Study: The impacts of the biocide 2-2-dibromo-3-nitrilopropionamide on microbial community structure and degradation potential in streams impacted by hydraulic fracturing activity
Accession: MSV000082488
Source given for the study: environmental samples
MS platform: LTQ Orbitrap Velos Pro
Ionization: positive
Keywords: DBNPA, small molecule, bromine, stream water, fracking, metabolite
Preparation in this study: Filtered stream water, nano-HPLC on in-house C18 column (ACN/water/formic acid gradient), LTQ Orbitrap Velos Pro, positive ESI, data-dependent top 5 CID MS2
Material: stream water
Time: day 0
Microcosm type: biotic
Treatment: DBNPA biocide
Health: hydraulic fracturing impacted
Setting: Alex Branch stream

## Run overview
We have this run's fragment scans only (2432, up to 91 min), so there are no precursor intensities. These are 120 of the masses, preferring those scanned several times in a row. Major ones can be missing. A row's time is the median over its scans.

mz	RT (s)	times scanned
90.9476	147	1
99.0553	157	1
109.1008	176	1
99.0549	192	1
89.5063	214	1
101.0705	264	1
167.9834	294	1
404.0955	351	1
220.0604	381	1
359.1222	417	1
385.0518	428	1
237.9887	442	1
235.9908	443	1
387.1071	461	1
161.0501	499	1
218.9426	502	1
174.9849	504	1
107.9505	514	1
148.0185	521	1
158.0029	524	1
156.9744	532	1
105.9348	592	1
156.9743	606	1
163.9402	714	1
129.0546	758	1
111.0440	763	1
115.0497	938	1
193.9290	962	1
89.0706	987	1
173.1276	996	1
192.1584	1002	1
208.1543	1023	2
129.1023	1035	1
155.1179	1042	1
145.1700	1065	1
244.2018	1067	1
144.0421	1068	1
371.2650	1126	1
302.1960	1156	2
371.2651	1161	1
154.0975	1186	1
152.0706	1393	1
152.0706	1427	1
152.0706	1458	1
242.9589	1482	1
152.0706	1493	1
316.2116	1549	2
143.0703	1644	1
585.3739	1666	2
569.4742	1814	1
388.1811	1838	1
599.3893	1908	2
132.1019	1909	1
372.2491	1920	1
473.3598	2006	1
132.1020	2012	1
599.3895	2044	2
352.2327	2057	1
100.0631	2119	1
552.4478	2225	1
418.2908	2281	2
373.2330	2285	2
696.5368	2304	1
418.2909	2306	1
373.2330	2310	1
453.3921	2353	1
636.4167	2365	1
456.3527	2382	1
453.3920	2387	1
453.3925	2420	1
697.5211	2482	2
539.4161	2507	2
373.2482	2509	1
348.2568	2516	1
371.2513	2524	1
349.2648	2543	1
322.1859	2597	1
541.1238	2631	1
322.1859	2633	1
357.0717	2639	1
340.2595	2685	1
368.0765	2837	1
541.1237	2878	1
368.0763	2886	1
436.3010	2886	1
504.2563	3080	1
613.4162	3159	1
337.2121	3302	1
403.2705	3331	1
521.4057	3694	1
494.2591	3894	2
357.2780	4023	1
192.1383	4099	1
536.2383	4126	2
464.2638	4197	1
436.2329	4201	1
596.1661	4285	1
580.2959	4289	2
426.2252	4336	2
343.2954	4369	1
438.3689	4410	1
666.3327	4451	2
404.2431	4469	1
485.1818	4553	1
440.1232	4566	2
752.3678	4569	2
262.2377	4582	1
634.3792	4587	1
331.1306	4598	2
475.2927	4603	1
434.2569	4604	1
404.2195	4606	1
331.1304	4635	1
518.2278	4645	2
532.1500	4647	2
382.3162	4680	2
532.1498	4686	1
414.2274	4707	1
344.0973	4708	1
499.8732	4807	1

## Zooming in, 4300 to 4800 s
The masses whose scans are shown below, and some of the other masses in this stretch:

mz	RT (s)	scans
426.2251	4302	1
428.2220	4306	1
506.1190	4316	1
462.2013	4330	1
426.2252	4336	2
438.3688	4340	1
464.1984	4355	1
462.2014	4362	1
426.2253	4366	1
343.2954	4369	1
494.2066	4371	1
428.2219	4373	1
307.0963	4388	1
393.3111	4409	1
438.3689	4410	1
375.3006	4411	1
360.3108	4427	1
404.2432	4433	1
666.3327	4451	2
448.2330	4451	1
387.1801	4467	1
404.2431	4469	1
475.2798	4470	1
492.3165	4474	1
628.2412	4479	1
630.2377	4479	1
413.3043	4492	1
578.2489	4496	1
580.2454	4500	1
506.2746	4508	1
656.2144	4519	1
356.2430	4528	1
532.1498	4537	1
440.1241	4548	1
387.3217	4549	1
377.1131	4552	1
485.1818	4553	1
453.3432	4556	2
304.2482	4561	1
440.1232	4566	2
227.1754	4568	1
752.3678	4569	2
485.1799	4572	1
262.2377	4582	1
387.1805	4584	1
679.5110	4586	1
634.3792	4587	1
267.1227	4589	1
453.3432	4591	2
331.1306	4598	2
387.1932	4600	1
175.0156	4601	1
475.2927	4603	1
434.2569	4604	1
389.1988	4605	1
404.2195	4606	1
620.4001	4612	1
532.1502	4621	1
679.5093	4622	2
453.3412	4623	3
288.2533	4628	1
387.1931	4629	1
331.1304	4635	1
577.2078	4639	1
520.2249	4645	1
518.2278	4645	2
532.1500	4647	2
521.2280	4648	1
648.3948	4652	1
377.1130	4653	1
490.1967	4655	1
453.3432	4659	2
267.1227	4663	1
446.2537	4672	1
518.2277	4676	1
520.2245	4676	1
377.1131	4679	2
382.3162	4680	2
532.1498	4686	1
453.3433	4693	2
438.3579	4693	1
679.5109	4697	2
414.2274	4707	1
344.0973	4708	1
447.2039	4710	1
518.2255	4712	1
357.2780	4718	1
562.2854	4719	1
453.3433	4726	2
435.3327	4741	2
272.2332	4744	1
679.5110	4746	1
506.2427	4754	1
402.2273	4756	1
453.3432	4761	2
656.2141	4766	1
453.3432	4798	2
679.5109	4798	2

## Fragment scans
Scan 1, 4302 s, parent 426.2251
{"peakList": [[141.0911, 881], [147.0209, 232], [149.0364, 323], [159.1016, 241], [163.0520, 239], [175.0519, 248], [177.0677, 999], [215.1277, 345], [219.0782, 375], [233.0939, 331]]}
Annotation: Formula candidates: C18H37NO8P+, score 0.61; C23H33NNaO5+, score 0.09. The first would be C18H36NO8P as [M+H]+. Under C18H37NO8P+: peaks explained: 233.0939 C10H18O4P+, 219.0782 C9H16O4P+, 215.1277 C11H19O4+, 177.0677 C7H14O3P+, 149.0364 C5H10O3P+, 141.0911 C8H13O2+. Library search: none.

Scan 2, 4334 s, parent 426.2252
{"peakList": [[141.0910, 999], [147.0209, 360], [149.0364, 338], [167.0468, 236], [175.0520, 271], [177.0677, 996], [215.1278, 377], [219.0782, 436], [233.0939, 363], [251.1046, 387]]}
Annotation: Formula candidates: C18H37NO8P+, score 0.14. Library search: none.

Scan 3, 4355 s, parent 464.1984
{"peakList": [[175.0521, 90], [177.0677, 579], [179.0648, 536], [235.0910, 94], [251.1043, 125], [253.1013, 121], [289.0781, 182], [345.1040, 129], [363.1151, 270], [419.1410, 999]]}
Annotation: Neutral losses: C2H7N to 419.1410. Assigned product ions: 419.1410 C24H23N2O3S+, 363.1151 C21H19N2O2S+, 345.1040 C21H17N2OS+, 289.0781 C18H13N2S+, 235.0910 C12H15N2OS+, 179.0648 C9H11N2S+. Best ion formula, uncertain: C26H30N3O3S+. Confidence 0.56.

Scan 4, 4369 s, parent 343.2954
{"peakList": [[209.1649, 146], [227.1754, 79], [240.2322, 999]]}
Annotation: The ion is C19H39N2O3+. Confidence 0.96.

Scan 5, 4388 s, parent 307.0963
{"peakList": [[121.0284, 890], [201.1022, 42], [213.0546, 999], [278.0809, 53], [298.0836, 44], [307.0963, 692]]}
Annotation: Assigned product ions: 213.0546 C13H9O3+, 121.0284 C7H5O2+. Ion C19H15O4+, likely [M+H]+ of C19H14O4; structure open. Confidence 0.97.

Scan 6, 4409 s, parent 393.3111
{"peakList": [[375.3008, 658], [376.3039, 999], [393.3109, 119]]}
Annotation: Neutral losses: H2O to 375.3008. Best ion formula, uncertain: C23H41N2O3+. This ion alone may not settle the call. Much of the strong signal is not assigned to this ion.

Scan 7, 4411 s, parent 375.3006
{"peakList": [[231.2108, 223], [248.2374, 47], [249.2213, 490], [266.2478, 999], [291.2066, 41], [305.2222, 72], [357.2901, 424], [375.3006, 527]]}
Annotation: Assigned ions: 357.2901 C23H37N2O+, 266.2478 C17H32NO+, 249.2213 C17H29O+. The ion is C23H39N2O2+. Confidence 0.99.

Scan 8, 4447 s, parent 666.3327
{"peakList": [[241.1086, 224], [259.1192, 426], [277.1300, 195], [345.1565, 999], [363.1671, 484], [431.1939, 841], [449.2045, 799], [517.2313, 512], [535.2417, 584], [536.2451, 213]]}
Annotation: Fragments: 449.2045 C20H33O11+, 431.1939 C20H31O10+, 277.1300 C12H21O7+, 259.1192 C12H19O6+, 241.1086 C12H17O5+. The ion is C30H52NO15+. Confidence 0.91.

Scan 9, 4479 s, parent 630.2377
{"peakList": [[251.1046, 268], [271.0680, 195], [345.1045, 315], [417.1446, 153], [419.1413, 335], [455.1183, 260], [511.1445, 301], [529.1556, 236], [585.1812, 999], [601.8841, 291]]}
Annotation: Neutral losses: C2H7N to 585.1812. Best ion formula, uncertain: C28H40NO15+. Confidence 0.56.

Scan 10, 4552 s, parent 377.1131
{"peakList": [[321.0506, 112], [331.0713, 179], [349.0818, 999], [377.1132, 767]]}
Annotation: Neutral losses: C2H4 to 349.0818, C2H6O to 331.0713, C4H8 to 321.0506. Formula candidates: C21H17N2O5+, score 0.53. The first would be C21H16N2O5 as [M+H]+. Under C21H17N2O5+: fragments: 349.0818 C19H13N2O5+, 331.0713 C19H11N2O4+, 321.0506 C17H9N2O5+. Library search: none.

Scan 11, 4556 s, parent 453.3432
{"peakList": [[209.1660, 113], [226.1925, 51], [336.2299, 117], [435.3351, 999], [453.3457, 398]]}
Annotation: Neutral losses: H2O to 435.3351. Tentatively O=C1CCCCC(=O)NCCCCCCNC(=O)CCCCC(=O)NCCCCCCN1 (C24H44N4O4, [M+H]+). Confidence 0.64.
Candidates for C24H44N4O4 [M+H]+, with the chance of each:
64% O=C1CCCCC(=O)NCCCCCCNC(=O)CCCCC(=O)NCCCCCCN1
8% O=C1CCCCCNC(=O)CCCCCNC(=O)CCCCCNC(=O)CCCCCN1
28% other

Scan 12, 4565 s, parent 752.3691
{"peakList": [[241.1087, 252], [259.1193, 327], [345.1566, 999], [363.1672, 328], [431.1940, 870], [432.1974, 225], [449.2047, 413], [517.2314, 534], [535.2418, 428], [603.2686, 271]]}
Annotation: The ion is C34H58NO17+. Confidence 0.93. Likely class: Carboxylic acids and derivatives.

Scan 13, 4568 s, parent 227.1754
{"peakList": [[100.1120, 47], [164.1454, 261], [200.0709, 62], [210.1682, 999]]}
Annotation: Best ion formula, uncertain: C12H23N2O2+. This spectrum alone may not be enough to confirm it. Much of the strong signal is not assigned to this ion.

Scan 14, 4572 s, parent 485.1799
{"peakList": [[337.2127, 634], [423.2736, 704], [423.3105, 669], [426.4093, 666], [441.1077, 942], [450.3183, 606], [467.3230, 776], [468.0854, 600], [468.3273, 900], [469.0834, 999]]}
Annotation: No confident formula. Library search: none.

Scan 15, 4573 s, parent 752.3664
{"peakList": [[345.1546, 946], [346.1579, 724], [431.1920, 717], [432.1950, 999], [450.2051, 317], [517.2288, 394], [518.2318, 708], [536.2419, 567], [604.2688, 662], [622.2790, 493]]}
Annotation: The ion is C34H58NO17+. Confidence 0.93.

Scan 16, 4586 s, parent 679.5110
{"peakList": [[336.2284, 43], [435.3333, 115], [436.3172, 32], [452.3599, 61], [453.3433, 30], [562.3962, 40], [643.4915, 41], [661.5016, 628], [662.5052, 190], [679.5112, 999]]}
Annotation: Neutral losses: H2O to 661.5016. Tentatively O=C1CCCCC(=O)NCCCCCCNC(=O)CCCCC(=O)NCCCCCCNC(=O)CCCCC(=O)NCCCCCCN1 (C36H66N6O6, [M+H]+). Confidence 0.63.
Candidates for C36H66N6O6 [M+H]+, with the chance of each:
63% O=C1CCCCC(=O)NCCCCCCNC(=O)CCCCC(=O)NCCCCCCNC(=O)CCCCC(=O)NCCCCCCN1
37% other

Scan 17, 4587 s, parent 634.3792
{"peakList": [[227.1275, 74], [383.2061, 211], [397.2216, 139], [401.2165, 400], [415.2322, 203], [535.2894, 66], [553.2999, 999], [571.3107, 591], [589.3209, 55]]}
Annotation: Assigned product ions: 571.3107 C29H47O11+, 553.2999 C29H45O10+, 401.2165 C20H33O8+. Best ion formula, uncertain: C31H56NO12+. Confidence 0.62.

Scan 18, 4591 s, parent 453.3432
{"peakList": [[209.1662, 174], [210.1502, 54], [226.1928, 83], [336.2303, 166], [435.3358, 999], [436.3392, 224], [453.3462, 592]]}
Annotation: Tentatively O=C1CCCCC(=O)NCCCCCCNC(=O)CCCCC(=O)NCCCCCCN1 (C24H44N4O4, [M+H]+). Confidence 0.65.
Candidates for C24H44N4O4 [M+H]+, with the chance of each:
65% O=C1CCCCC(=O)NCCCCCCNC(=O)CCCCC(=O)NCCCCCCN1
8% O=C1CCCCCNC(=O)CCCCCNC(=O)CCCCCNC(=O)CCCCCN1
27% other

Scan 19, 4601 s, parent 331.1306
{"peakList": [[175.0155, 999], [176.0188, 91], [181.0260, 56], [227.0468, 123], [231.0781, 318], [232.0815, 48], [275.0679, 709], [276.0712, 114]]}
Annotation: Neutral losses: C4H8 to 275.0679. Assigned ions: 275.0679 C11H16O6P+, 231.0781 C10H16O4P+, 227.0468 C10H12O4P+, 181.0260 C5H10O5P+, 175.0155 C6H8O4P+. Best ion formula, uncertain: C15H24O6P+. Confidence 0.50.
Candidates for C15H23O6P [M+H]+, with the chance of each:
15% CCCCOP(=O)(OCC1(CO)COC1)Oc1ccccc1 (in silico)
85% other

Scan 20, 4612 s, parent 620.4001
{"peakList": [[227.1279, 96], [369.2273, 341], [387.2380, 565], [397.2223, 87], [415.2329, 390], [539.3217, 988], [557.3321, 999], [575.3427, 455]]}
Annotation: Neutral losses: C2H7N to 575.3427. Formula candidates: C31H58NO11+, score 0.26. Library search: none.

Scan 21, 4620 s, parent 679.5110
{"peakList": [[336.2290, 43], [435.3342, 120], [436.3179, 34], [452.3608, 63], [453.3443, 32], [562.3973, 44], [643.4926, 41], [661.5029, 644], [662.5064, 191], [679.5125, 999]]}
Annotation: Neutral losses: H2O to 661.5029. Tentatively O=C1CCCCC(=O)NCCCCCCNC(=O)CCCCC(=O)NCCCCCCNC(=O)CCCCC(=O)NCCCCCCN1 (C36H66N6O6, [M+H]+). Confidence 0.63.
Candidates for C36H66N6O6 [M+H]+, with the chance of each:
63% O=C1CCCCC(=O)NCCCCCCNC(=O)CCCCC(=O)NCCCCCCNC(=O)CCCCC(=O)NCCCCCCN1
37% other

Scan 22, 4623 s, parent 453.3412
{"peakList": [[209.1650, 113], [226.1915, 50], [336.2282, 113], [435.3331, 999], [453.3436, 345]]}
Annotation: Neutral losses: H2O to 435.3331. Tentatively O=C1CCCCC(=O)NCCCCCCNC(=O)CCCCC(=O)NCCCCCCN1 (C24H44N4O4, [M+H]+). Confidence 0.64. Likely class: Lactams.
Candidates for C24H44N4O4 [M+H]+, with the chance of each:
64% O=C1CCCCC(=O)NCCCCCCNC(=O)CCCCC(=O)NCCCCCCN1
8% O=C1CCCCCNC(=O)CCCCCNC(=O)CCCCCNC(=O)CCCCCN1
28% other

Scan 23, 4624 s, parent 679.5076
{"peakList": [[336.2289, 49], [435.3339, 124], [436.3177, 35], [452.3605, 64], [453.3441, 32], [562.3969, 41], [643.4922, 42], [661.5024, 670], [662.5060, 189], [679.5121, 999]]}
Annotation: Tentatively O=C1CCCCC(=O)NCCCCCCNC(=O)CCCCC(=O)NCCCCCCNC(=O)CCCCC(=O)NCCCCCCN1 (C36H66N6O6, [M+H]+). Confidence 0.63.
Candidates for C36H66N6O6 [M+H]+, with the chance of each:
63% O=C1CCCCC(=O)NCCCCCCNC(=O)CCCCC(=O)NCCCCCCNC(=O)CCCCC(=O)NCCCCCCN1
37% other

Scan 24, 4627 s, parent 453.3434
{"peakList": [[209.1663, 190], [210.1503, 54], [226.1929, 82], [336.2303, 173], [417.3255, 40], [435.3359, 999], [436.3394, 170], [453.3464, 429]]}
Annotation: Fragments: 435.3359 C24H43N4O3+, 210.1503 C12H20NO2+, 209.1663 C12H21N2O+. Tentatively O=C1CCCCC(=O)NCCCCCCNC(=O)CCCCC(=O)NCCCCCCN1 (C24H44N4O4, [M+H]+). Confidence 0.65.
Candidates for C24H44N4O4 [M+H]+, with the chance of each:
65% O=C1CCCCC(=O)NCCCCCCNC(=O)CCCCC(=O)NCCCCCCN1
8% O=C1CCCCCNC(=O)CCCCCNC(=O)CCCCCNC(=O)CCCCCN1
27% other

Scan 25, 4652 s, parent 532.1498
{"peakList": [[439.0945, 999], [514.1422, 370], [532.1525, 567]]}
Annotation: Neutral losses: H2O to 514.1422. Ion C31H22N3O6+, likely [M+H]+ of C31H21N3O6; structure open. Confidence 0.73.
Candidates for C31H21N3O6 [M+H]+, with the chance of each:
28% O=C(O)c1ccccc1C(=O)c1ccc(O)c(N=Nc2c(O)c(C(=O)Nc3ccccc3)cc3ccccc23)c1
72% other

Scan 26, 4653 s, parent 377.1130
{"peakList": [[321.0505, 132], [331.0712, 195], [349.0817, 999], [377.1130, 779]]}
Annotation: Neutral losses: C2H4 to 349.0817, C2H6O to 331.0712, C4H8 to 321.0505. Formula candidates: C21H17N2O5+, score 0.47. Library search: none.

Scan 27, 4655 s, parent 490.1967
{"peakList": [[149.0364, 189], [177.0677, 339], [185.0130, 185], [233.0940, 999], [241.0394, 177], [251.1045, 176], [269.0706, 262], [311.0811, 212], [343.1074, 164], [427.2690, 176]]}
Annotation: No confident formula. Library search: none.

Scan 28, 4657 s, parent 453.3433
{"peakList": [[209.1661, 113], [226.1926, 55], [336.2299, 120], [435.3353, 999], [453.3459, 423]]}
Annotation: Neutral losses: H2O to 435.3353. Tentatively O=C1CCCCC(=O)NCCCCCCNC(=O)CCCCC(=O)NCCCCCCN1 (C24H44N4O4, [M+H]+). Confidence 0.64. Likely class: Lactams.
Candidates for C24H44N4O4 [M+H]+, with the chance of each:
64% O=C1CCCCC(=O)NCCCCCCNC(=O)CCCCC(=O)NCCCCCCN1
8% O=C1CCCCCNC(=O)CCCCCNC(=O)CCCCCNC(=O)CCCCCN1
28% other

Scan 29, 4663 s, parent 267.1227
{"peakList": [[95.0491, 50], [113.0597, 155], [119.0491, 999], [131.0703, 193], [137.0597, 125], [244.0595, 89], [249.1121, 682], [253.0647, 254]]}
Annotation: Peaks explained: 249.1121 C14H17O4+, 131.0703 C6H11O3+, 119.0491 C8H7O+. The ion is C14H19O5+. Confidence 0.98.

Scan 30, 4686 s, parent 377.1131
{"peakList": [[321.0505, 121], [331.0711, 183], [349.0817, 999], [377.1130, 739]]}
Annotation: Neutral losses: C2H4 to 349.0817, C2H6O to 331.0711, C4H8 to 321.0505. Formula candidates: C21H17N2O5+, score 0.44. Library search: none.

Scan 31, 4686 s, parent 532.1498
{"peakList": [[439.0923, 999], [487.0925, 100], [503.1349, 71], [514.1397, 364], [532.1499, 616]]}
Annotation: Neutral losses: H2O to 514.1397. Ion C31H22N3O6+, likely [M+H]+ of C31H21N3O6; structure open. Confidence 0.73.
Candidates for C31H21N3O6 [M+H]+, with the chance of each:
28% O=C(O)c1ccccc1C(=O)c1ccc(O)c(N=Nc2c(O)c(C(=O)Nc3ccccc3)cc3ccccc23)c1
72% other

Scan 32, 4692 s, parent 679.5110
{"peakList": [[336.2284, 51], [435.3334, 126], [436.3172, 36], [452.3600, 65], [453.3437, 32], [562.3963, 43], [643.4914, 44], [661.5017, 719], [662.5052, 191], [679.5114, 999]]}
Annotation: Neutral losses: H2O to 661.5017. Tentatively O=C1CCCCC(=O)NCCCCCCNC(=O)CCCCC(=O)NCCCCCCNC(=O)CCCCC(=O)NCCCCCCN1 (C36H66N6O6, [M+H]+). Confidence 0.64.
Candidates for C36H66N6O6 [M+H]+, with the chance of each:
64% O=C1CCCCC(=O)NCCCCCCNC(=O)CCCCC(=O)NCCCCCCNC(=O)CCCCC(=O)NCCCCCCN1
36% other

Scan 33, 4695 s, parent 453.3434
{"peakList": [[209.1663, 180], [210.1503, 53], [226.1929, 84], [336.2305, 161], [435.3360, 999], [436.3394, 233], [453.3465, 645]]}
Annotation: Tentatively O=C1CCCCC(=O)NCCCCCCNC(=O)CCCCC(=O)NCCCCCCN1 (C24H44N4O4, [M+H]+). Confidence 0.65. Likely class: Lactams.
Candidates for C24H44N4O4 [M+H]+, with the chance of each:
65% O=C1CCCCC(=O)NCCCCCCNC(=O)CCCCC(=O)NCCCCCCN1
8% O=C1CCCCCNC(=O)CCCCCNC(=O)CCCCCNC(=O)CCCCCN1
27% other

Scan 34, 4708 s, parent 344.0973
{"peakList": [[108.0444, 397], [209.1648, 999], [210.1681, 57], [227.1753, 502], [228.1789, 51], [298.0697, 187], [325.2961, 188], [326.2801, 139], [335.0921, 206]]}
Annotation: Formula candidates: C14H23BrN3O2+, score 0.19. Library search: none.

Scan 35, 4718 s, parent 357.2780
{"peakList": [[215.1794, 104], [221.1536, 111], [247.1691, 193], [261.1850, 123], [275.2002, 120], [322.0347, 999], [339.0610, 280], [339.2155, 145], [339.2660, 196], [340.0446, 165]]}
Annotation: Fragment formulas: 339.2660 C24H35O+, 275.2002 C18H27O2+, 261.1850 C17H25O2+, 247.1691 C16H23O2+. Best ion formula, uncertain: C24H37O2+. Much of the strong signal is not assigned to this ion.

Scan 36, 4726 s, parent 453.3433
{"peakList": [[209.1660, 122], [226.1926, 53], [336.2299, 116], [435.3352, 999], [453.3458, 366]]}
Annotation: Neutral losses: H2O to 435.3352. Fragment formulas: 435.3352 C24H43N4O3+, 209.1660 C12H21N2O+. Tentatively O=C1CCCCC(=O)NCCCCCCNC(=O)CCCCC(=O)NCCCCCCN1 (C24H44N4O4, [M+H]+). Confidence 0.64. Likely class: Lactams.
Candidates for C24H44N4O4 [M+H]+, with the chance of each:
64% O=C1CCCCC(=O)NCCCCCCNC(=O)CCCCC(=O)NCCCCCCN1
8% O=C1CCCCCNC(=O)CCCCCNC(=O)CCCCCNC(=O)CCCCCN1
28% other

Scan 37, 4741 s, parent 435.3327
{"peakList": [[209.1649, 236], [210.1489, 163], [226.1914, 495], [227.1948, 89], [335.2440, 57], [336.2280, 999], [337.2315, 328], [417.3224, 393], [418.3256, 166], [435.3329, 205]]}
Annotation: Neutral losses: H2O to 417.3224. Best ion formula, uncertain: C24H43N4O3+. This ion alone may not settle the call. Confidence 0.64.

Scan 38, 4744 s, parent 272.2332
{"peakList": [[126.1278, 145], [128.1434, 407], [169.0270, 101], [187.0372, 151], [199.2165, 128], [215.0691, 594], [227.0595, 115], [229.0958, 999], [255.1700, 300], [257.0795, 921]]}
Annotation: Fragments with one fitting formula: 128.1434 C8H18N+, 126.1278 C8H16N+. No confident formula. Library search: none.

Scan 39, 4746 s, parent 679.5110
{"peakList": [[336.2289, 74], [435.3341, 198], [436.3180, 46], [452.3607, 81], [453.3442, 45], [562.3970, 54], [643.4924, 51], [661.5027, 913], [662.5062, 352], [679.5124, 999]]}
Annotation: Neutral losses: H2O to 661.5027. Assigned ions: 661.5027 C36H65N6O5+, 452.3607 C24H46N5O3+, 435.3341 C24H43N4O3+, 336.2289 C18H30N3O3+. Tentatively O=C1CCCCC(=O)NCCCCCCNC(=O)CCCCC(=O)NCCCCCCNC(=O)CCCCC(=O)NCCCCCCN1 (C36H66N6O6, [M+H]+). Confidence 0.63.
Candidates for C36H66N6O6 [M+H]+, with the chance of each:
63% O=C1CCCCC(=O)NCCCCCCNC(=O)CCCCC(=O)NCCCCCCNC(=O)CCCCC(=O)NCCCCCCN1
37% other

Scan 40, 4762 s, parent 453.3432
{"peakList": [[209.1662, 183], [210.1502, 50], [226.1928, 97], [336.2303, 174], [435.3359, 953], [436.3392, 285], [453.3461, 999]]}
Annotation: Tentatively O=C1CCCCC(=O)NCCCCCCNC(=O)CCCCC(=O)NCCCCCCN1 (C24H44N4O4, [M+H]+). Confidence 0.65.
Candidates for C24H44N4O4 [M+H]+, with the chance of each:
65% O=C1CCCCC(=O)NCCCCCCNC(=O)CCCCC(=O)NCCCCCCN1
8% O=C1CCCCCNC(=O)CCCCCNC(=O)CCCCCNC(=O)CCCCCN1
27% other

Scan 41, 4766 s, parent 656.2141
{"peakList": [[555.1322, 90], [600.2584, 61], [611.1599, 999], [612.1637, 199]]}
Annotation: Neutral losses: C2H7N to 611.1599. Formula candidates: C27H39NNaO16+, score 0.08. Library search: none.

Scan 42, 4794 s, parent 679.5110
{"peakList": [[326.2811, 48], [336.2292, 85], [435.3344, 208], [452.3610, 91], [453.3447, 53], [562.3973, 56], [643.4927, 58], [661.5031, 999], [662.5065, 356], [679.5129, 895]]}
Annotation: Neutral losses: H2O to 661.5031. Peaks explained: 661.5031 C36H65N6O5+, 643.4927 C36H63N6O4+, 562.3973 C30H52N5O5+, 452.3610 C24H46N5O3+, 435.3344 C24H43N4O3+, 336.2292 C18H30N3O3+. Tentatively O=C1CCCCC(=O)NCCCCCCNC(=O)CCCCC(=O)NCCCCCCNC(=O)CCCCC(=O)NCCCCCCN1 (C36H66N6O6, [M+H]+). Confidence 0.63.
Candidates for C36H66N6O6 [M+H]+, with the chance of each:
63% O=C1CCCCC(=O)NCCCCCCNC(=O)CCCCC(=O)NCCCCCCNC(=O)CCCCC(=O)NCCCCCCN1
37% other

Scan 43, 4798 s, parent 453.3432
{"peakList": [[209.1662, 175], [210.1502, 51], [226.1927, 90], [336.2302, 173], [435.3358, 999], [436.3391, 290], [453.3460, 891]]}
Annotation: Fragment formulas: 435.3358 C24H43N4O3+, 209.1662 C12H21N2O+. Tentatively O=C1CCCCC(=O)NCCCCCCNC(=O)CCCCC(=O)NCCCCCCN1 (C24H44N4O4, [M+H]+). Confidence 0.65.
Candidates for C24H44N4O4 [M+H]+, with the chance of each:
65% O=C1CCCCC(=O)NCCCCCCNC(=O)CCCCC(=O)NCCCCCCN1
8% O=C1CCCCCNC(=O)CCCCCNC(=O)CCCCCNC(=O)CCCCCN1
27% other

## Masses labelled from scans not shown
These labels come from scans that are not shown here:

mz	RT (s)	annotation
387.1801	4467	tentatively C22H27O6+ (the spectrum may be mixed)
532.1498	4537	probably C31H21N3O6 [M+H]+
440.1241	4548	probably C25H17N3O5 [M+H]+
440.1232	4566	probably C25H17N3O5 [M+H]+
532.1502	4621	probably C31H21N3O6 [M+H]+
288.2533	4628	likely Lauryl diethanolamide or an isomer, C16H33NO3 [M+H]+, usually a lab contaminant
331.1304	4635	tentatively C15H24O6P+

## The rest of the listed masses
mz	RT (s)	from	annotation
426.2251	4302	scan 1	unassigned
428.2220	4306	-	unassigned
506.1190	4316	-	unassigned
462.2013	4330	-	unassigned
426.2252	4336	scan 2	unassigned
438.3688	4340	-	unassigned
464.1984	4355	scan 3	tentatively C26H30N3O3S+
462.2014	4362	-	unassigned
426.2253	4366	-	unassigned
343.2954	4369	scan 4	C19H39N2O3+
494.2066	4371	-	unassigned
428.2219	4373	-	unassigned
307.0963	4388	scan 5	probably C19H14O4 [M+H]+
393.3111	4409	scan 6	tentatively C23H41N2O3+ (the spectrum may be mixed)
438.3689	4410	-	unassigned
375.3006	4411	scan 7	C23H39N2O2+
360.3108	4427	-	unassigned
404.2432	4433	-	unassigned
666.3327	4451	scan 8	C30H52NO15+
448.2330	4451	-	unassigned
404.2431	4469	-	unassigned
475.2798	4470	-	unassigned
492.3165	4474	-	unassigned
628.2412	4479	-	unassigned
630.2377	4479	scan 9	tentatively C28H40NO15+
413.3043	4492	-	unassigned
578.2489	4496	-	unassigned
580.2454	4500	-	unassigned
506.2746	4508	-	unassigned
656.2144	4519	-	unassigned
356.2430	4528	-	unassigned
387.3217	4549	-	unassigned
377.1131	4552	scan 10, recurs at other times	unassigned (perhaps background, or a peak's tail)
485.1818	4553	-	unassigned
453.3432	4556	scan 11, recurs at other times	tentatively O=C1CCCCC(=O)NCCCCCCNC(=O)CCCCC(=O)NCCCCCCN1, C24H44N4O4 [M+H]+, usually a lab contaminant (perhaps background, or a peak's tail)
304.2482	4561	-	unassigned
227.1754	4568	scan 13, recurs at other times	tentatively C12H23N2O2+ (the spectrum may be mixed) (perhaps background, or a peak's tail)
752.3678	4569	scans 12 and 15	C34H58NO17+
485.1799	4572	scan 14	unassigned
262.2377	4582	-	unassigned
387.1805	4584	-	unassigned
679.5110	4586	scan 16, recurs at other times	tentatively O=C1CCCCC(=O)NCCCCCCNC(=O)CCCCC(=O)NCCCCCCNC(=O)CCCCC(=O)NCCCCCCN1, C36H66N6O6 [M+H]+, usually a lab contaminant (perhaps background, or a peak's tail)
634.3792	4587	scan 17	tentatively C31H56NO12+
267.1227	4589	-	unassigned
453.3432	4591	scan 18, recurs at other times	tentatively O=C1CCCCC(=O)NCCCCCCNC(=O)CCCCC(=O)NCCCCCCN1, C24H44N4O4 [M+H]+, usually a lab contaminant (perhaps background, or a peak's tail)
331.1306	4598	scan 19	tentatively C15H24O6P+
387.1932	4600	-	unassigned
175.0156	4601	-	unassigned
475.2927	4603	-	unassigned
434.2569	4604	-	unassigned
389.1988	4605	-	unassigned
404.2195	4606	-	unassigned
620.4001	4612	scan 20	unassigned
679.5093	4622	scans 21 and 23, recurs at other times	tentatively O=C1CCCCC(=O)NCCCCCCNC(=O)CCCCC(=O)NCCCCCCNC(=O)CCCCC(=O)NCCCCCCN1, C36H66N6O6 [M+H]+, usually a lab contaminant (perhaps background, or a peak's tail)
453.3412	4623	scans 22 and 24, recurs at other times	tentatively O=C1CCCCC(=O)NCCCCCCNC(=O)CCCCC(=O)NCCCCCCN1, C24H44N4O4 [M+H]+, usually a lab contaminant (perhaps background, or a peak's tail)
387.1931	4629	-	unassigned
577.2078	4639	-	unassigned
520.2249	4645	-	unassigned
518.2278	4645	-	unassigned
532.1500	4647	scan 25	probably C31H21N3O6 [M+H]+
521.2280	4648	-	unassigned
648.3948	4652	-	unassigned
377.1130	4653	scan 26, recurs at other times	unassigned (perhaps background, or a peak's tail)
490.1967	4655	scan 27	unassigned
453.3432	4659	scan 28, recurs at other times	tentatively O=C1CCCCC(=O)NCCCCCCNC(=O)CCCCC(=O)NCCCCCCN1, C24H44N4O4 [M+H]+, usually a lab contaminant (perhaps background, or a peak's tail)
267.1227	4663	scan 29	C14H19O5+
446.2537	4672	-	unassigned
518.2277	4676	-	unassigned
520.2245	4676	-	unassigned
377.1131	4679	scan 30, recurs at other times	unassigned (perhaps background, or a peak's tail)
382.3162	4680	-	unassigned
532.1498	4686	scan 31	probably C31H21N3O6 [M+H]+
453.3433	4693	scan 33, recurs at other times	tentatively O=C1CCCCC(=O)NCCCCCCNC(=O)CCCCC(=O)NCCCCCCN1, C24H44N4O4 [M+H]+, usually a lab contaminant (perhaps background, or a peak's tail)
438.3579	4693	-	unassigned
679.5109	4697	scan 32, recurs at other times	tentatively O=C1CCCCC(=O)NCCCCCCNC(=O)CCCCC(=O)NCCCCCCNC(=O)CCCCC(=O)NCCCCCCN1, C36H66N6O6 [M+H]+, usually a lab contaminant (perhaps background, or a peak's tail)
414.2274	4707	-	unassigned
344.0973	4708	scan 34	unassigned
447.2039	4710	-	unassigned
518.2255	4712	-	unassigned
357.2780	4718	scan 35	tentatively C24H37O2+ (the spectrum may be mixed)
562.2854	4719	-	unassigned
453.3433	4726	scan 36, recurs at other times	tentatively O=C1CCCCC(=O)NCCCCCCNC(=O)CCCCC(=O)NCCCCCCN1, C24H44N4O4 [M+H]+, usually a lab contaminant (perhaps background, or a peak's tail)
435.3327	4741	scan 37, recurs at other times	tentatively C24H43N4O3+ (perhaps background, or a peak's tail)
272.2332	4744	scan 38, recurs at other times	unassigned (perhaps background, or a peak's tail)
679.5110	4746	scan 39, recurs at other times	tentatively O=C1CCCCC(=O)NCCCCCCNC(=O)CCCCC(=O)NCCCCCCNC(=O)CCCCC(=O)NCCCCCCN1, C36H66N6O6 [M+H]+, usually a lab contaminant (perhaps background, or a peak's tail)
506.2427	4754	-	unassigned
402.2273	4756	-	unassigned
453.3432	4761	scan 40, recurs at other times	tentatively O=C1CCCCC(=O)NCCCCCCNC(=O)CCCCC(=O)NCCCCCCN1, C24H44N4O4 [M+H]+, usually a lab contaminant (perhaps background, or a peak's tail)
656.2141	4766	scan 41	unassigned
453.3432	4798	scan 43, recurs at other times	tentatively O=C1CCCCC(=O)NCCCCCCNC(=O)CCCCC(=O)NCCCCCCN1, C24H44N4O4 [M+H]+, usually a lab contaminant (perhaps background, or a peak's tail)
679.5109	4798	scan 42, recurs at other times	tentatively O=C1CCCCC(=O)NCCCCCCNC(=O)CCCCC(=O)NCCCCCCNC(=O)CCCCC(=O)NCCCCCCN1, C36H66N6O6 [M+H]+, usually a lab contaminant (perhaps background, or a peak's tail)